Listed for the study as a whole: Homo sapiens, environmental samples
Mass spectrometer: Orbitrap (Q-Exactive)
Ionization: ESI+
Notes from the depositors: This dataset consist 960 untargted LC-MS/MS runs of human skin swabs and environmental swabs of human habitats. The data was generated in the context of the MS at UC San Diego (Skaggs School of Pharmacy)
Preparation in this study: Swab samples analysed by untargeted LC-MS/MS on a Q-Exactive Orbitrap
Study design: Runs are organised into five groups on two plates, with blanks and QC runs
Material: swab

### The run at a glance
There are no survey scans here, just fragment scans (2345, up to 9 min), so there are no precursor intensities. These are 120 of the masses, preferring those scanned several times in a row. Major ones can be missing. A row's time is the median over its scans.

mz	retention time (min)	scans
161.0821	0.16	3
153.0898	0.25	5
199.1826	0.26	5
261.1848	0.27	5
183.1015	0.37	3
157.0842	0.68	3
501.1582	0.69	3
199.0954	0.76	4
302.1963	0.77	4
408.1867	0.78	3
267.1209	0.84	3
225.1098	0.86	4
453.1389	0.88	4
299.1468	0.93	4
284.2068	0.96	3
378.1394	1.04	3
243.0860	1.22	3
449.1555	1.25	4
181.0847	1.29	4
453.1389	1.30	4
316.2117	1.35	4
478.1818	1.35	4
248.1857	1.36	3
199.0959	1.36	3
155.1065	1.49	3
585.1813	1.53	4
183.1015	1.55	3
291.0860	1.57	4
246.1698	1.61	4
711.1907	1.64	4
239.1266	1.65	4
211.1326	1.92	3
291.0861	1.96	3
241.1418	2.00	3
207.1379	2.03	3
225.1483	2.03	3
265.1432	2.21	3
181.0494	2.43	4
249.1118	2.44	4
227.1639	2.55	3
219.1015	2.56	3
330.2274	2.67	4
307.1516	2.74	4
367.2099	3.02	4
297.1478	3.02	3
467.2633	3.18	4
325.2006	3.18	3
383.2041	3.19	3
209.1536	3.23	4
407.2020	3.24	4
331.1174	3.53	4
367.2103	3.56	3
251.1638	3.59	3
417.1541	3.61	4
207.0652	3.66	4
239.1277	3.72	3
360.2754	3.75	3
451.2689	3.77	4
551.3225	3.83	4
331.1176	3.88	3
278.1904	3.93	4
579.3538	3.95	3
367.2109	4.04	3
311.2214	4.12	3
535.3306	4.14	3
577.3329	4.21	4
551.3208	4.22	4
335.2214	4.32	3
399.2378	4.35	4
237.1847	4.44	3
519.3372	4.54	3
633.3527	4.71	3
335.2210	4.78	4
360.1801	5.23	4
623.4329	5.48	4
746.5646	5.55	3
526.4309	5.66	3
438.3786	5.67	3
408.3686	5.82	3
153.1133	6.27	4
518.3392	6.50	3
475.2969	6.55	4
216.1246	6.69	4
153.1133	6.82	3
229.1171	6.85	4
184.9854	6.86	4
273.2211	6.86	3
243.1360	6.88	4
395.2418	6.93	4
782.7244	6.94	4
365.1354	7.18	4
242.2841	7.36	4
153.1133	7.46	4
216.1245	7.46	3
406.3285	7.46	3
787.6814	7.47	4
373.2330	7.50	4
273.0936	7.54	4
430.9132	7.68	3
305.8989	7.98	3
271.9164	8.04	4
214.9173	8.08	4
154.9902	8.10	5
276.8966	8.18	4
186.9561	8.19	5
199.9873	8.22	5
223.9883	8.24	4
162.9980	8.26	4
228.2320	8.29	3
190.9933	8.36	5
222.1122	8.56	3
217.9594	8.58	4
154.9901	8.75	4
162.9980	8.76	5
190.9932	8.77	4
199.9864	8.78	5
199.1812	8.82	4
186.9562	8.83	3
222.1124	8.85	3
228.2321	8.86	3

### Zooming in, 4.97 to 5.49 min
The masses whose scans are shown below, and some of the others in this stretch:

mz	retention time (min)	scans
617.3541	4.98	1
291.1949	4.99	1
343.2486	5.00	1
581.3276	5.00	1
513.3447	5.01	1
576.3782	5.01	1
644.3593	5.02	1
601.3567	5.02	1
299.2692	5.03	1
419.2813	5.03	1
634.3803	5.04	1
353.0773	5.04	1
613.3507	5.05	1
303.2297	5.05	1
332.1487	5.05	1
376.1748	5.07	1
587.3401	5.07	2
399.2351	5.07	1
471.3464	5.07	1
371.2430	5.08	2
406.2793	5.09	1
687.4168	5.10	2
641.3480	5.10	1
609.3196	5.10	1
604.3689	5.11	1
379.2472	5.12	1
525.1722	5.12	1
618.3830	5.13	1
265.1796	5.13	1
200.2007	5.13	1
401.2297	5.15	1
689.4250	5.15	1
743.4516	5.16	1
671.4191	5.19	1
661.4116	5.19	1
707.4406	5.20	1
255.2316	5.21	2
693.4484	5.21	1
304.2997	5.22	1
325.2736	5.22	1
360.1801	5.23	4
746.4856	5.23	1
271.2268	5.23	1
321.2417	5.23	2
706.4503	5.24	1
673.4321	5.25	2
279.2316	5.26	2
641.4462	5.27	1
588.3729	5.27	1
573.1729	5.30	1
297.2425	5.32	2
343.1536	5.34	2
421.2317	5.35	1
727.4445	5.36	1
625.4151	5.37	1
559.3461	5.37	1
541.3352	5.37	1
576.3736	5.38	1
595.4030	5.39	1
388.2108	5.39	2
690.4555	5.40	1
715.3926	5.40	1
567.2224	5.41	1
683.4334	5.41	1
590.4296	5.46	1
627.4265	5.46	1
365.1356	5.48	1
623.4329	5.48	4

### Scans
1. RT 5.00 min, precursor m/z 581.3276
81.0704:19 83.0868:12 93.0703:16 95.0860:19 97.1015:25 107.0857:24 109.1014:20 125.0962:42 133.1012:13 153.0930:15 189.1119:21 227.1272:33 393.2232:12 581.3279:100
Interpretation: Ion formula probably C29H50NaO10+. This ion alone may not settle the call.
Peak assignments: 581.3279: precursor; 393.2232: C20H34NaO6+; 227.1272: C12H19O4+; 189.1119: C9H17O4+; 109.1014: C8H13+; 107.0857: C8H11+; 97.1015: C7H13+; 95.0860: C7H11+; 93.0703: C7H9+; 81.0704: C6H9+

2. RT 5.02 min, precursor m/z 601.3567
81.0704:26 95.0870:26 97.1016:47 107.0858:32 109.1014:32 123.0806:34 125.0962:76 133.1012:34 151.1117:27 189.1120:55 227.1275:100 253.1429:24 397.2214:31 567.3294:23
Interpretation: The ion is C31H53O11+. This ion alone may not settle the call.
Peak assignments: 397.2214: C21H33O7+; 253.1429: C14H21O4+; 227.1275: C12H19O4+; 189.1120: C9H17O4+; 151.1117: C10H15O+; 109.1014: C8H13+; 107.0858: C8H11+; 97.1016: C7H13+; 81.0704: C6H9+

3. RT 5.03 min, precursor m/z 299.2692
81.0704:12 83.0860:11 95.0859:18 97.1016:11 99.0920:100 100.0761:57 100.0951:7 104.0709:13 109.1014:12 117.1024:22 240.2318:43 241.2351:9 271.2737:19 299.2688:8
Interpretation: C17H35N2O2+; most likely C17H34N2O2 as [M+H]+. No structure assigned.
Ranked candidates for C17H34N2O2 [M+H]+: 8% CCCCCCCCCCCC(=O)NCCCN(C)C=O (in silico); 3% CCCCCCCCCCCC(=O)NCCCCNC=O (in silico); 89% something else
Peak assignments: 299.2688: precursor; 271.2737: C16H35N2O+ loss of CO; 240.2318: C15H30NO+ loss of C2H5NO; 117.1024: C5H13N2O+; 109.1014: C8H13+; 104.0709: C4H10NO2+; 100.0761: C5H10NO+; 99.0920: C5H11N2+; 97.1016: C7H13+; 95.0859: C7H11+; 83.0860: C6H11+; 81.0704: C6H9+

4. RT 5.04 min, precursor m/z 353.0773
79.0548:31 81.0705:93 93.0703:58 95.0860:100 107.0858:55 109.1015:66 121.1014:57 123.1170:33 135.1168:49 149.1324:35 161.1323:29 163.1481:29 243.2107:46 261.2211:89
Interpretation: By mass alone: 161.1323 C12H17+, 149.1324 C11H17+, 135.1168 C10H15+, 123.1170 C9H15+, 109.1015 C8H13+, 107.0858 C8H11+, 95.0860 C7H11+, 93.0703 C7H9+, 81.0705 C6H9+, 79.0548 C6H7+.

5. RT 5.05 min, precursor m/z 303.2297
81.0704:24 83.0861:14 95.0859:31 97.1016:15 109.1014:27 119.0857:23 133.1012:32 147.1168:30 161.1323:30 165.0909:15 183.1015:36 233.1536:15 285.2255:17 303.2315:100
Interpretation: By mass alone: 109.1014 C8H13+, 97.1016 C7H13+, 95.0859 C7H11+, 83.0861 C6H11+, 81.0704 C6H9+.

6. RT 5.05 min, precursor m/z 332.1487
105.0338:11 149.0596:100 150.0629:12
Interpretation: [M+NH4]+ of C18H18O5: Diethylene glycol dibenzoate, O=C(OCCOCCOC(=O)c1ccccc1)c1ccccc1. Likely class: Benzene and substituted derivatives.
Ranked candidates for C18H18O5 [M+NH4]+: 97% Diethylene glycol dibenzoate, O=C(OCCOCCOC(=O)c1ccccc1)c1ccccc1; 3% something else
Peak assignments: 149.0596: C9H9O2+ (piece *CCOC(=O)c1ccccc1); 105.0338: C7H5O+ benzoyl

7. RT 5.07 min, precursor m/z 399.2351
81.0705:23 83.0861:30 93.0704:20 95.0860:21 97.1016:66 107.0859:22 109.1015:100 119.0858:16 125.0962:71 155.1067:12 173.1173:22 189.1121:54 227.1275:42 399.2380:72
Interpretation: The ion is C21H35O7+. May be an in-source fragment.
Peak assignments: 399.2380: precursor; 227.1275: C12H19O4+; 189.1121: C9H17O4+; 173.1173: C9H17O3+; 155.1067: C9H15O2+; 119.0858: C9H11+; 109.1015: C8H13+; 107.0859: C8H11+; 97.1016: C7H13+; 95.0860: C7H11+; 93.0704: C7H9+; 83.0861: C6H11+; 81.0705: C6H9+

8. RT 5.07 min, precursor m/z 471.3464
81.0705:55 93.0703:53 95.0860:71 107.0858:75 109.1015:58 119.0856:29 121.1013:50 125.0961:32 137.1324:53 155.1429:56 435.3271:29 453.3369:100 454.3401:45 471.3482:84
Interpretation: The ion is C30H47O4+.
Peak assignments: 471.3482: precursor; 453.3369: C30H45O3+ loss of H2O; 435.3271: C30H43O2+ loss of 2 H2O; 155.1429: C10H19O+; 137.1324: C10H17+; 119.0856: C9H11+; 109.1015: C8H13+; 107.0858: C8H11+; 95.0860: C7H11+; 93.0703: C7H9+; 81.0705: C6H9+

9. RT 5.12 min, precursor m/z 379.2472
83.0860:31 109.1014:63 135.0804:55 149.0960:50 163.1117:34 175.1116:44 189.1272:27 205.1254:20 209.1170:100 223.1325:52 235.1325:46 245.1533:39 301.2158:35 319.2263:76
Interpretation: C22H35O5+; most likely C22H34O5 as [M+H]+. No structure assigned. Likely class: Prenol lipids.
Ranked candidates for C22H34O5 [M+H]+: 17% CC(=O)OC1C(=O)C(C)=C(CCC(C)CC(=O)O)C2(C)CCCC(C)(C)C12; 7% CC(=O)OCC1=CC(=O)CC2C1(C)CCC(C)C2(C)CCC(C)CC(=O)O; 7% CC(=O)OC1CC(C)(C)C2C(=O)C=C(C)C(CCC(C)CC(=O)O)C2(C)C1; 6% CC(=O)OC1CC(C)(C)C2CC(=O)C(C)=C(CCC(C)CC(=O)O)C2(C)C1; 63% something else
Peak assignments: 319.2263: C20H31O3+ loss of C2H4O2; 301.2158: C20H29O2+ loss of C2H6O3; 245.1533: C16H21O2+; 235.1325: C14H19O3+; 223.1325: C13H19O3+; 209.1170: C12H17O3+; 189.1272: C13H17O+; 175.1116: C12H15O+; 163.1117: C11H15O+; 109.1014: C8H13+; 83.0860: C6H11+

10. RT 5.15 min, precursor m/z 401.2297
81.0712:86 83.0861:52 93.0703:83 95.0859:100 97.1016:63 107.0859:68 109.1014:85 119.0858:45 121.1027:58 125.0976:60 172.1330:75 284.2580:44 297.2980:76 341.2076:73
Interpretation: Elutes with scan 9, and the two masses fit one molecule, C22H34O5, as [M+H]+ there and [M+Na]+ here. From this scan alone: By mass alone: 119.0858 C9H11+, 109.1014 C8H13+, 107.0859 C8H11+, 97.1016 C7H13+, 95.0859 C7H11+, 93.0703 C7H9+, 83.0861 C6H11+.

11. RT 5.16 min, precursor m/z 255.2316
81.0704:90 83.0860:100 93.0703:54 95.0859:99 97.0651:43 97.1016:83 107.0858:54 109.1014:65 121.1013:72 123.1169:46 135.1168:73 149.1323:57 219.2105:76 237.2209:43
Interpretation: The ion is C16H31O2+.
Peak assignments: 237.2209: C16H29O+ loss of H2O; 219.2105: C16H27+ loss of 2 H2O; 135.1168: C10H15+; 123.1169: C9H15+; 109.1014: C8H13+; 107.0858: C8H11+; 97.1016: C7H13+; 97.0651: C6H9O+; 95.0859: C7H11+; 93.0703: C7H9+; 83.0860: C6H11+; 81.0704: C6H9+

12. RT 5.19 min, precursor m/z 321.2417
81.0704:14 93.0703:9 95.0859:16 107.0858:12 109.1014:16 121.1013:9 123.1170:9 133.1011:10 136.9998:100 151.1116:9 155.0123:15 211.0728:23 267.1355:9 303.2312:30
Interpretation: C20H33O3+; most likely C20H32O3 as [M+H]+. No structure assigned. Some main peaks are unassigned, so the spectrum may be mixed.

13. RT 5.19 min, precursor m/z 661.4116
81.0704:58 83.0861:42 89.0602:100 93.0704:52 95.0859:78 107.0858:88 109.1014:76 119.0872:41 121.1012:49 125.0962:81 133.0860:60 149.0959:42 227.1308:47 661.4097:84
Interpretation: By mass alone: 109.1014 C8H13+, 107.0858 C8H11+, 95.0859 C7H11+, 93.0704 C7H9+, 89.0602 C4H9O2+, 83.0861 C6H11+, 81.0704 C6H9+. Often a marker: 89.0602 (polyethylene glycol unit); isomers are possible.

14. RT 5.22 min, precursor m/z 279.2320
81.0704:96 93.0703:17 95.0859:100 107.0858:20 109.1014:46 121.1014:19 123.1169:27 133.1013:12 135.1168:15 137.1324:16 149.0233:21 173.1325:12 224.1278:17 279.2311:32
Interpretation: The ion is C18H31O2+. Likely class: Fatty Acyls.
Peak assignments: 279.2311: precursor; 137.1324: C10H17+; 135.1168: C10H15+; 123.1169: C9H15+; 109.1014: C8H13+; 107.0858: C8H11+; 95.0859: C7H11+; 93.0703: C7H9+; 81.0704: C6H9+

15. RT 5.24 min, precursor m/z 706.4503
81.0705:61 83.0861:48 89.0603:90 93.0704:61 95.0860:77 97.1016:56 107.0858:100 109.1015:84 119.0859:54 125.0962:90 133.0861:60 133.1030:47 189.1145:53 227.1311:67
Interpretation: By mass alone: 119.0859 C9H11+, 109.1015 C8H13+, 107.0858 C8H11+, 97.1016 C7H13+, 95.0860 C7H11+, 93.0704 C7H9+, 89.0603 C4H9O2+, 83.0861 C6H11+, 81.0705 C6H9+. Often a marker: 89.0603 (polyethylene glycol unit); isomers are possible.

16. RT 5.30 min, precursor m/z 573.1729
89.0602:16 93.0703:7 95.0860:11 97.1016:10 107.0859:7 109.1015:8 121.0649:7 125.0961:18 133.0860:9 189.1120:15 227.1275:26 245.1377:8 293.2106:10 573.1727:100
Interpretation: C30H30NaO10+; most likely C30H30O10 as [M+Na]+. No structure assigned. This ion alone may not settle the call.
Peak assignments: 573.1727: precursor; 245.1377: C12H21O5+; 227.1275: C12H19O4+; 189.1120: C9H17O4+; 121.0649: C8H9O+; 109.1015: C8H13+; 107.0859: C8H11+; 97.1016: C7H13+; 95.0860: C7H11+; 93.0703: C7H9+; 89.0602: C4H9O2+

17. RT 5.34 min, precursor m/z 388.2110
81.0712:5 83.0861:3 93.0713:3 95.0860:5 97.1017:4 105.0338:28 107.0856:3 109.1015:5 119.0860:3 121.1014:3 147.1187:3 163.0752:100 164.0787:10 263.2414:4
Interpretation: The ion is C22H30NO5+.
Peak assignments: 163.0752: C10H11O2+; 109.1015: C8H13+; 105.0338: C7H5O+; 95.0860: C7H11+

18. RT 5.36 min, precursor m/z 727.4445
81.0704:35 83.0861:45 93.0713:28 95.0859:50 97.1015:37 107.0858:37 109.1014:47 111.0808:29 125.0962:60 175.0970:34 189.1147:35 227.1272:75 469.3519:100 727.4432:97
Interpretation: By mass alone: 111.0808 C7H11O+, 109.1014 C8H13+, 107.0858 C8H11+, 97.1015 C7H13+, 95.0859 C7H11+, 83.0861 C6H11+, 81.0704 C6H9+.

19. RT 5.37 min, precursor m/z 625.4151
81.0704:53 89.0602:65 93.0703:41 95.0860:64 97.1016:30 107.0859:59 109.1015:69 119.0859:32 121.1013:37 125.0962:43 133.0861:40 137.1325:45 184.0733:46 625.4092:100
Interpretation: Tentative formulas, best first: C31H61O12+, score 0.68. Top candidate: [M+H]+ of C31H60O12. Under C31H61O12+: assigned product ions: 137.1325 C10H17+, 119.0859 C9H11+, 109.1015 C8H13+, 107.0859 C8H11+, 97.1016 C7H13+, 95.0860 C7H11+, 93.0703 C7H9+, 89.0602 C4H9O2+, 81.0704 C6H9+.

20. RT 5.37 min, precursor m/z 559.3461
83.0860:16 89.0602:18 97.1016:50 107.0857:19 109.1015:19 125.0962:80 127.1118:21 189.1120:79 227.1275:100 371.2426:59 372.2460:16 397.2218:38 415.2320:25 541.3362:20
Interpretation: Ion formula probably C29H51O10+.
Peak assignments: 541.3362: C29H49O9+ loss of H2O; 415.2320: C21H35O8+; 397.2218: C21H33O7+; 371.2426: C20H35O6+; 227.1275: C12H19O4+; 189.1120: C9H17O4+; 127.1118: C8H15O+; 109.1015: C8H13+; 107.0857: C8H11+; 97.1016: C7H13+; 89.0602: C4H9O2+; 83.0860: C6H11+

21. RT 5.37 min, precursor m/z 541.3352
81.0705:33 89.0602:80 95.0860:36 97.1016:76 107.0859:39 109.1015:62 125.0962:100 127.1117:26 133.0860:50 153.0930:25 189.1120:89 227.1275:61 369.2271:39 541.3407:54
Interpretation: By mass alone: 127.1117 C8H15O+, 109.1015 C8H13+, 107.0859 C8H11+, 97.1016 C7H13+, 95.0860 C7H11+, 89.0602 C4H9O2+, 81.0705 C6H9+. Often a marker: 89.0602 (polyethylene glycol unit); isomers are possible. Tentative formulas, best first: C29H49O9+, score 0.44.

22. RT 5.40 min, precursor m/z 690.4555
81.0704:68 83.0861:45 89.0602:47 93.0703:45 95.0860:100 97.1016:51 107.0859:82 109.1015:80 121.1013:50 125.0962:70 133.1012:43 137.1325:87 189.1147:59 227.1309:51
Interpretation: By mass alone: 137.1325 C10H17+, 109.1015 C8H13+, 107.0859 C8H11+, 97.1016 C7H13+, 95.0860 C7H11+, 93.0703 C7H9+, 89.0602 C4H9O2+, 83.0861 C6H11+, 81.0704 C6H9+. Often a marker: 89.0602 (polyethylene glycol unit); isomers are possible. Tentative formulas, best first: C39H64NO9+, score 0.48.

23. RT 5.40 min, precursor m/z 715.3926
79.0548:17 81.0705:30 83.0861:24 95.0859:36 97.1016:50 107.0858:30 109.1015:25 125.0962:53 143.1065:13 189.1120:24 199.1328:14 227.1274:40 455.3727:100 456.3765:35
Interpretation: By mass alone: 109.1015 C8H13+, 107.0858 C8H11+, 97.1016 C7H13+, 95.0859 C7H11+, 83.0861 C6H11+, 81.0705 C6H9+, 79.0548 C6H7+. Tentative formulas, best first: C36H59O14+, score 0.12.

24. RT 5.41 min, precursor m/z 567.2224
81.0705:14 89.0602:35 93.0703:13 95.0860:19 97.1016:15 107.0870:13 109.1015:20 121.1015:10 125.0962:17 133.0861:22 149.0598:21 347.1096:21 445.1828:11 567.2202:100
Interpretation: By mass alone: 109.1015 C8H13+, 97.1016 C7H13+, 95.0860 C7H11+, 93.0703 C7H9+, 89.0602 C4H9O2+, 81.0705 C6H9+. Often a marker: 89.0602 (polyethylene glycol unit); isomers are possible.

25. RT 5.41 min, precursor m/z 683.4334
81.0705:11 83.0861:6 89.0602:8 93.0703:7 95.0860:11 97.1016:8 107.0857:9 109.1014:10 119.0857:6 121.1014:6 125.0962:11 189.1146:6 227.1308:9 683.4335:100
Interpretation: Tentatively CCCCCCCCCc1ccc(OCCOCCOCCOCCOCCOCCOCCOCCOCCOCCO)cc1 or a related isomer (C35H64O11, [M+Na]+). This ion alone may not settle the call.
Peak assignments: 683.4335: precursor; 119.0857: C9H11+; 109.1014: C8H13+; 107.0857: C8H11+; 97.1016: C7H13+; 95.0860: C7H11+; 93.0703: C7H9+; 89.0602: C4H9O2+; 83.0861: C6H11+; 81.0705: C6H9+

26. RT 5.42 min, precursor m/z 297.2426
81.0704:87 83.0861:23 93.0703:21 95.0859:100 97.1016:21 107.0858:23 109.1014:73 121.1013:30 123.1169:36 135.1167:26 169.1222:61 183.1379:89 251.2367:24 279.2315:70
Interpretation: The ion is C18H33O3+.
Peak assignments: 279.2315: C18H31O2+ loss of H2O; 251.2367: C17H31O+ loss of CH2O2; 183.1379: C11H19O2+; 169.1222: C10H17O2+; 135.1167: C10H15+; 123.1169: C9H15+; 109.1014: C8H13+; 107.0858: C8H11+; 97.1016: C7H13+; 95.0859: C7H11+; 93.0703: C7H9+; 83.0861: C6H11+; 81.0704: C6H9+

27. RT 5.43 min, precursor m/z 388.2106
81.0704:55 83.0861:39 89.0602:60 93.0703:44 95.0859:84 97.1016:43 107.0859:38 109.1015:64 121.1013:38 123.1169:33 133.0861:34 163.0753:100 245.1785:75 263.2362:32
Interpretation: Ion formula probably C22H30NO5+.
Peak assignments: 245.1785: C16H23NO+•; 163.0753: C10H11O2+; 123.1169: C9H15+; 109.1015: C8H13+; 107.0859: C8H11+; 97.1016: C7H13+; 95.0859: C7H11+; 93.0703: C7H9+; 83.0861: C6H11+; 81.0704: C6H9+

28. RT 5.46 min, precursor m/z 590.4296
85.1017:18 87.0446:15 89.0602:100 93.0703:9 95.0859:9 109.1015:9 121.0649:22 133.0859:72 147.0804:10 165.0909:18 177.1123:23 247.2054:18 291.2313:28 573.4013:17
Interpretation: Tentatively CCCCCCCCCc1ccc(OCCOCCOCCOCCOCCOCCOCCOCCO)cc1 or a related isomer (C31H56O9, [M+NH4]+). Likely class: Phenol ethers.
Ranked candidates for C31H56O9 [M+NH4]+: 30% CCCCCCCCCc1ccc(OCCOCCOCCOCCOCCOCCOCCOCCO)cc1; 20% CCCCCCC(C)(C)c1ccc(OCCOCCOCCOCCOCCOCCOCCOCCO)cc1; 50% something else
Peak assignments: 573.4013: C31H57O9+ loss of NH3; 291.2313: C19H31O2+; 247.2054: C17H27O+; 165.0909: C10H13O2+; 147.0804: C10H11O+; 121.0649: C8H9O+; 109.1015: C8H13+; 95.0859: C7H11+; 93.0703: C7H9+; 87.0446: C4H7O2+; 85.1017: C6H13+

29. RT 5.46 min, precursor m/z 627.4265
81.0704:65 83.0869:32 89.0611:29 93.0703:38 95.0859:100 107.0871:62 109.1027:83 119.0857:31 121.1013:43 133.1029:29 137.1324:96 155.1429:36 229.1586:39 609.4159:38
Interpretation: Ion formula probably C38H59O7+.
Peak assignments: 609.4159: C38H57O6+ loss of H2O; 229.1586: C16H21O+; 155.1429: C10H19O+; 137.1324: C10H17+; 119.0857: C9H11+; 95.0859: C7H11+; 93.0703: C7H9+; 81.0704: C6H9+

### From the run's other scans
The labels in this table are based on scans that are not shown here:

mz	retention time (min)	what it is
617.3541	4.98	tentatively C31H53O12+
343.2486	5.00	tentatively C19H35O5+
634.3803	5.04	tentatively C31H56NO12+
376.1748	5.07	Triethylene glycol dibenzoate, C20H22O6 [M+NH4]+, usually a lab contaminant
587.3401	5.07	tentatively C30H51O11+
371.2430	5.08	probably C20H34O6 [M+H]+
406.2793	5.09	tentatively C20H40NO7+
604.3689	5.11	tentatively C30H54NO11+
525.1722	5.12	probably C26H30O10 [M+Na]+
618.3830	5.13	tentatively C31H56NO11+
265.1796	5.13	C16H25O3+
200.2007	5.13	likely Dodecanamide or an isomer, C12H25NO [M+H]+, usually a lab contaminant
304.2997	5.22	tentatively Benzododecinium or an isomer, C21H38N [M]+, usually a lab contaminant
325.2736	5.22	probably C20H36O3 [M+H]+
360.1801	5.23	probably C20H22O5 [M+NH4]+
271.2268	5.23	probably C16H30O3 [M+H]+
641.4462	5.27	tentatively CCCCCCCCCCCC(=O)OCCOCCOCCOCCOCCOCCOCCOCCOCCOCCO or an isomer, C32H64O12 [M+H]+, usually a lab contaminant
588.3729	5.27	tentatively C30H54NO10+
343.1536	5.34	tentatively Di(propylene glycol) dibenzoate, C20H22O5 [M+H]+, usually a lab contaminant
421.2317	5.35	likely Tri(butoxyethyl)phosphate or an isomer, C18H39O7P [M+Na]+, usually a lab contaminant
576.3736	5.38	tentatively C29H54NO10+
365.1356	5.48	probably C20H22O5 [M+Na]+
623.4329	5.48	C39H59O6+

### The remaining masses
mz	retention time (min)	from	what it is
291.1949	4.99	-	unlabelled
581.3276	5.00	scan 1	tentatively C29H50NaO10+
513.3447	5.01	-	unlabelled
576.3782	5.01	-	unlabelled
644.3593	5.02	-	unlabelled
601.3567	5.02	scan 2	probably C31H53O11+
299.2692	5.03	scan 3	probably C17H34N2O2 [M+H]+
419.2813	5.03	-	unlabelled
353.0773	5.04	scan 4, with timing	probably [M+K]+ of the molecule that gives 332.1487 (Diethylene glycol dibenzoate), usually a lab contaminant
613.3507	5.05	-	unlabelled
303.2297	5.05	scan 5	unlabelled
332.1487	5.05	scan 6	Diethylene glycol dibenzoate, C18H18O5 [M+NH4]+, usually a lab contaminant
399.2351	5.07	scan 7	C21H35O7+
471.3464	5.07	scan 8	C30H47O4+
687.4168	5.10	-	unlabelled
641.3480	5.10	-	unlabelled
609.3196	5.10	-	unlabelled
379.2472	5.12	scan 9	probably C22H34O5 [M+H]+
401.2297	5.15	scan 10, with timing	probably [M+Na]+ of the molecule that gives 379.2472 (C22H34O5)
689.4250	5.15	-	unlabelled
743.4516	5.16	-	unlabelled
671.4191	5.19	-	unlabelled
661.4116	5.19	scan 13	unlabelled
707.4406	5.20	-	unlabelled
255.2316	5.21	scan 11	C16H31O2+
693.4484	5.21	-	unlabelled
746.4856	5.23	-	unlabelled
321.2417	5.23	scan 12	probably C20H32O3 [M+H]+ (the spectrum may be mixed)
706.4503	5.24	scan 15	unlabelled
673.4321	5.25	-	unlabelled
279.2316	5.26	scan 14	C18H31O2+
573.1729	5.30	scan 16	probably C30H30O10 [M+Na]+
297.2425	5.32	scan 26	C18H33O3+
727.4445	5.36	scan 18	unlabelled
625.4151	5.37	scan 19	unlabelled
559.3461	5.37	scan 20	tentatively C29H51O10+
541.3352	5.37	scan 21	unlabelled
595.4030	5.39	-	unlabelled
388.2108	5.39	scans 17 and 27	C22H30NO5+
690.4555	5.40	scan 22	unlabelled
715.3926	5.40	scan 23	unlabelled
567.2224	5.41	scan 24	unlabelled
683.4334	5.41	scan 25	tentatively CCCCCCCCCc1ccc(OCCOCCOCCOCCOCCOCCOCCOCCOCCOCCO)cc1 or an isomer, C35H64O11 [M+Na]+, usually a lab contaminant
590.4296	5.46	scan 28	tentatively CCCCCCCCCc1ccc(OCCOCCOCCOCCOCCOCCOCCOCCO)cc1 or an isomer, C31H56O9 [M+NH4]+, usually a lab contaminant
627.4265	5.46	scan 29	tentatively C38H59O7+

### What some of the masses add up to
- At 5.05 min, 2 masses probably come from one molecule, Diethylene glycol dibenzoate (C18H18O5), usually a lab contaminant: 332.1487 [M+NH4]+ and 353.0773 [M+K]+.
- At 5.12 min, 2 masses probably come from one molecule, C22H34O5: 379.2472 [M+H]+ and 401.2297 [M+Na]+.